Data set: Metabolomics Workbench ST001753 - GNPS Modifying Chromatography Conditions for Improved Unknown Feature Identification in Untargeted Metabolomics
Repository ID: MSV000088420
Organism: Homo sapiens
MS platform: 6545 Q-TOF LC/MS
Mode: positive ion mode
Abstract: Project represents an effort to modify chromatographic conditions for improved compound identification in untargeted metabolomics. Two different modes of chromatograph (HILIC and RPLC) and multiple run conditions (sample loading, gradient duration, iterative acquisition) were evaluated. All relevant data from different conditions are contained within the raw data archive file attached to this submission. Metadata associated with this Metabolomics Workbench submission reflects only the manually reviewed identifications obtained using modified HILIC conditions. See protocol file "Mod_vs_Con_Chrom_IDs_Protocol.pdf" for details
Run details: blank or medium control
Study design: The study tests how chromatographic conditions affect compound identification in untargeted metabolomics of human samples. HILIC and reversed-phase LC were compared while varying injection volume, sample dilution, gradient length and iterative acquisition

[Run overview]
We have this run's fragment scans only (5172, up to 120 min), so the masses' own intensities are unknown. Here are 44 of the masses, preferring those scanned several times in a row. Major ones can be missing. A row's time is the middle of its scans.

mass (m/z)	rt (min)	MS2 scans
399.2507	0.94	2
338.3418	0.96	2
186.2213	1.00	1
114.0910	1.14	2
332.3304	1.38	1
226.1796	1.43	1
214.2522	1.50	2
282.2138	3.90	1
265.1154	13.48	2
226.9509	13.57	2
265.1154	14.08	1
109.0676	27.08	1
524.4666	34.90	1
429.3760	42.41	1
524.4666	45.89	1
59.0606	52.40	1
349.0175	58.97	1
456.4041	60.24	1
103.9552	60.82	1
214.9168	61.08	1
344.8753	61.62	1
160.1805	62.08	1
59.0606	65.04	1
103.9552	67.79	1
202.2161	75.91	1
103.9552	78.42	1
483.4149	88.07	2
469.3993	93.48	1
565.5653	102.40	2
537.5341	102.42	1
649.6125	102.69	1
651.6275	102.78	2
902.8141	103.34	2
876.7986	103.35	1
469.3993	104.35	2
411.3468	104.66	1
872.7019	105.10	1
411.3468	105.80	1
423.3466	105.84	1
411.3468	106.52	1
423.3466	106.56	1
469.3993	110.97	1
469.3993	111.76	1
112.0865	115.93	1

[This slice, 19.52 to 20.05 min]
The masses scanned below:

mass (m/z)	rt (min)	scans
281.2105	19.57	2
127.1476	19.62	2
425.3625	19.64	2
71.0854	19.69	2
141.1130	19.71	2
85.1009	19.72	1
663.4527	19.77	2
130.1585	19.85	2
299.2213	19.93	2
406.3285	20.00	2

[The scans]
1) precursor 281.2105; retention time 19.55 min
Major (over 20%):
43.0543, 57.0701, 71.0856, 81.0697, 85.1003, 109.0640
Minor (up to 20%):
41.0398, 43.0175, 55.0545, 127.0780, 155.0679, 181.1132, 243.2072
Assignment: Ion formula C17H29O3+; adduct and structure open. (p = 0.99).
Peak assignments: 43.0543 C3H7+; 55.0545 C4H7+; 57.0701 C4H9+; 71.0856 C5H11+; 81.0697 C6H9+; 85.1003 C6H13+ (C11H16O3 lost); 109.0640 C7H9O+ (C10H20O2 lost)

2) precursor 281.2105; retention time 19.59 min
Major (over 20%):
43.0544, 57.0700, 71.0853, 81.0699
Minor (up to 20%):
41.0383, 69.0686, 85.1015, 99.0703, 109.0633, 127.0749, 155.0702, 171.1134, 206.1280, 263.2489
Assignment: Ion formula C17H29O3+; adduct and structure open. (p = 0.99).
Peak assignments: 43.0544 C3H7+; 57.0700 C4H9+; 71.0853 C5H11+; 81.0699 C6H9+; 85.1015 C6H13+ (C11H16O3 lost); 127.0749 C7H11O2+ (C10H18O lost); 155.0702 C8H11O3+ (C9H18 lost)

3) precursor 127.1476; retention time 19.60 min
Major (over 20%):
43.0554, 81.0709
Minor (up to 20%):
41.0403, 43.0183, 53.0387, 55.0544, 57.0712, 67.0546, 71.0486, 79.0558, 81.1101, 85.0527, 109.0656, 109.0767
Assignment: Best ion formula, uncertain: C9H19+. This spectrum alone may not be enough to confirm it. Some main peaks are unassigned, so the spectrum may be mixed.

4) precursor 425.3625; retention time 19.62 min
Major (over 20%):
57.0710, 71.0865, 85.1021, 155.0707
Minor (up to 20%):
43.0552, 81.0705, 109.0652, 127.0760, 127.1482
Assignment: C26H48O4, seen as [M+H]+. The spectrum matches DINCH, CC(C)CCCCCCOC(=O)C1CCCCC1C(=O)OCCCCCCC(C)C (MSI level 2).
Peak assignments: 57.0710 C4H9+ (piece *CC(C)C); 71.0865 C5H11+ (piece *CCC(C)C); 81.0705 C6H9+; 85.1021 C6H13+ (piece *CCCC(C)C); 109.0652 C7H9O+; 127.0760 C7H11O2+; 127.1482 C9H19+ (piece *CCCCCCC(C)C); 155.0707 C8H11O3+

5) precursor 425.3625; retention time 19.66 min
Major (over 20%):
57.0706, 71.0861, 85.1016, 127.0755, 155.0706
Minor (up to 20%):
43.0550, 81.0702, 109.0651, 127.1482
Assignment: [M+H]+ of DINCH (C26H48O4); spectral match. CC(C)CCCCCCOC(=O)C1CCCCC1C(=O)OCCCCCCC(C)C.
Peak assignments: 57.0706 C4H9+ (piece *CC(C)C); 71.0861 C5H11+ (piece *CCC(C)C); 81.0702 C6H9+; 85.1016 C6H13+ (piece *CCCC(C)C); 109.0651 C7H9O+; 127.0755 C7H11O2+; 127.1482 C9H19+ (piece *CCCCCCC(C)C); 155.0706 C8H11O3+

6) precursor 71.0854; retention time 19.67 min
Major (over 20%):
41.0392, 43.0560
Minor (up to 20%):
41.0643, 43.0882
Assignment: Ion formula C5H11+; adduct and structure open. This scan alone may not settle the call. (p = 0.98).
Peak assignments: 41.0392 C3H5+ (C2H6 lost)

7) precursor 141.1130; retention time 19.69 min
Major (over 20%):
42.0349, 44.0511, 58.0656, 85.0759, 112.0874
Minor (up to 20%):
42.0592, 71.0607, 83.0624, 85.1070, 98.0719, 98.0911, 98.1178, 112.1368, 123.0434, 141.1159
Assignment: Neutral formula C6H12N4 ([M+H]+); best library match Methenamine, SMILES C1N2CN3CN1CN(C2)C3. Belongs to Organoheterocyclic compounds / Triazinanes.
Peak assignments: 42.0349 C2H4N+ (C4H9N3 lost); 58.0656 C3H8N+ (C3H5N3 lost); 71.0607 C3H7N2+ (C3H6N2 lost); 85.0759 C4H9N2+ (C2H4N2 lost); 98.0719 C4H8N3+ (C2H5N lost); 112.0874 C5H10N3+ (CH3N lost)

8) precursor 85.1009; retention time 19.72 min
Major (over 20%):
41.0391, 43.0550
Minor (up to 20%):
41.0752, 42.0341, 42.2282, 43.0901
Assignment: Ion formula C6H13+; adduct and structure open. (p = 0.92).
Peak assignments: 41.0391 C3H5+ (C3H8 lost); 43.0550 C3H7+ (C3H6 lost)

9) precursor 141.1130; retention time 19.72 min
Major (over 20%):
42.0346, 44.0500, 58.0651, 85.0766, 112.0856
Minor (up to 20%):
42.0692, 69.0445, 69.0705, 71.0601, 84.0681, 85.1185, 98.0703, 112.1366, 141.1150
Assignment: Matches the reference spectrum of Methenamine. Formula C6H12N4, ion [M+H]+, structure C1N2CN3CN(C2)CN1C3. Belongs to Organoheterocyclic compounds > Triazinanes.
Peak assignments: 42.0346 C2H4N+ (C4H9N3 lost); 44.0500 C2H6N+ (C4H7N3 lost); 58.0651 C3H8N+ (C3H5N3 lost); 69.0445 C3H5N2+ (C3H8N2 lost); 71.0601 C3H7N2+ (C3H6N2 lost); 85.0766 C4H9N2+ (C2H4N2 lost); 98.0703 C4H8N3+ (C2H5N lost); 141.1150 precursor

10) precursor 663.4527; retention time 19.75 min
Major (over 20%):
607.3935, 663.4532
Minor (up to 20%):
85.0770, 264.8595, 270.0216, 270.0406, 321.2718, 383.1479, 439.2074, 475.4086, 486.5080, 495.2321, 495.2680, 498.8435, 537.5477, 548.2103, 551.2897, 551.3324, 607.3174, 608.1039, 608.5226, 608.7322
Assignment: Best ion formula, uncertain: C42H64O4P+. This spectrum alone may not be enough to confirm it. (p = 0.68).
Structure candidates for C42H63O4P [M+H]+, most likely first: Tris(2,4-di-tert-butylphenyl)phosphate, CC(C)(C)c1ccc(OP(=O)(Oc2ccc(C(C)(C)C)cc2C(C)(C)C)Oc2ccc(C(C)(C)C)cc2C(C)(C)C)c(C(C)(C)C)c1: 0.28; not listed: 0.72
Peak assignments: 495.2680 C30H40O4P+ (C12H24 lost); 551.3324 C34H48O4P+ (C8H16 lost); 607.3935 C38H56O4P+ (C4H8 lost); 663.4532 precursor

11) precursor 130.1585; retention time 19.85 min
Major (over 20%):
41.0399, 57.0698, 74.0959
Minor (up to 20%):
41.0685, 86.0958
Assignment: Ion formula C8H20N+; adduct and structure open. (p = 1.00). Class: Organonitrogen compounds.
Peak assignments: 57.0698 C4H9+ (C4H11N lost); 74.0959 C4H12N+ (C4H8 lost); 86.0958 C5H12N+ (C3H8 lost)

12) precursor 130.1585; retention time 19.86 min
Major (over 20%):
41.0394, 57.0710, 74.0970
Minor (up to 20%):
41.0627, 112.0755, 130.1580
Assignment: Ion formula C8H20N+; adduct and structure open. (p = 1.00). Class: Organonitrogen compounds.
Peak assignments: 41.0394 C3H5+; 57.0710 C4H9+ (C4H11N lost); 74.0970 C4H12N+ (C4H8 lost); 130.1580 precursor

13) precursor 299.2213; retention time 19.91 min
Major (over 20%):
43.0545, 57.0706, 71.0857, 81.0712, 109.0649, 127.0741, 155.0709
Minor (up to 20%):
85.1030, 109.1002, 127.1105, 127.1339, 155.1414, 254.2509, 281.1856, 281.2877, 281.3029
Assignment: C17H31O4+; most likely C17H30O4 as [M+H]+. No structure assigned. (p = 0.98).
Structure candidates for C17H30O4 [M+H]+, most likely first: 2-(7-methyloctoxycarbonyl)cyclohexane-1-carboxylic acid, CC(C)CCCCCCOC(=O)C1CCCCC1C(=O)O (in silico): 0.07; Mono-isononyl-cyclohexane-1,2-dicarboxylate, CCCCC(C)CCCOC(=O)C1CCCCC1C(=O)O: 0.05; not listed: 0.88
Peak assignments: 43.0545 C3H7+; 57.0706 C4H9+; 71.0857 C5H11+; 109.0649 C7H9O+ (C10H22O3 lost); 155.0709 C8H11O3+ (C9H20O lost)

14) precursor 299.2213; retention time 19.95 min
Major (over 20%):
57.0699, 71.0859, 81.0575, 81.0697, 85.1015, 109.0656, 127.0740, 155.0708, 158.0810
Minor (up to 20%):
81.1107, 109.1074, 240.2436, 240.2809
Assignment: C17H31O4+; most likely C17H30O4 as [M+H]+. No structure assigned. (p = 0.97).
Structure candidates for C17H30O4 [M+H]+, most likely first: 2-(7-methyloctoxycarbonyl)cyclohexane-1-carboxylic acid, CC(C)CCCCCCOC(=O)C1CCCCC1C(=O)O (in silico): 0.07; Mono-isononyl-cyclohexane-1,2-dicarboxylate, CCCCC(C)CCCOC(=O)C1CCCCC1C(=O)O: 0.05; not listed: 0.88
Peak assignments: 57.0699 C4H9+; 71.0859 C5H11+; 81.0697 C6H9+; 85.1015 C6H13+; 109.0656 C7H9O+ (C10H22O3 lost); 155.0708 C8H11O3+ (C9H20O lost)

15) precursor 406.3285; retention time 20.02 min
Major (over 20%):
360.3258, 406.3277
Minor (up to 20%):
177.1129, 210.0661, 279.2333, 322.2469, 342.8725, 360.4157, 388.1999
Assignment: Formula candidates: C25H44NO3+, score 0.53. If right, neutral C25H43NO3, [M+H]+. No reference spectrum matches.

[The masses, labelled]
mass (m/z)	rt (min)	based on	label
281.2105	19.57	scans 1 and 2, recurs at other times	C17H29O3+ (perhaps background, or a peak's tail)
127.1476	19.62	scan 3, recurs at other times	tentatively C9H19+ (the spectrum may be mixed) (perhaps background, or a peak's tail)
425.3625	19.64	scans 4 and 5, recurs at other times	putatively DINCH, C26H48O4 [M+H]+, usually a lab contaminant (perhaps background, or a peak's tail)
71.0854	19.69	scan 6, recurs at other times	probably C5H11+ (perhaps background, or a peak's tail)
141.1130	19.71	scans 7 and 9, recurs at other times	putatively Methenamine, C6H12N4 [M+H]+, usually a lab contaminant (perhaps background, or a peak's tail)
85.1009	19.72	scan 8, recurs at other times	C6H13+ (perhaps background, or a peak's tail)
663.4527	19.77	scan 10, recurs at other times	tentatively C42H64O4P+ (perhaps background, or a peak's tail)
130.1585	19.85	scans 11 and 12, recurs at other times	C8H20N+ (perhaps background, or a peak's tail)
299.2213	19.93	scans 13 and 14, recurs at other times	probably C17H30O4 [M+H]+ (perhaps background, or a peak's tail)
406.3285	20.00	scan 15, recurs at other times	no label (perhaps background, or a peak's tail)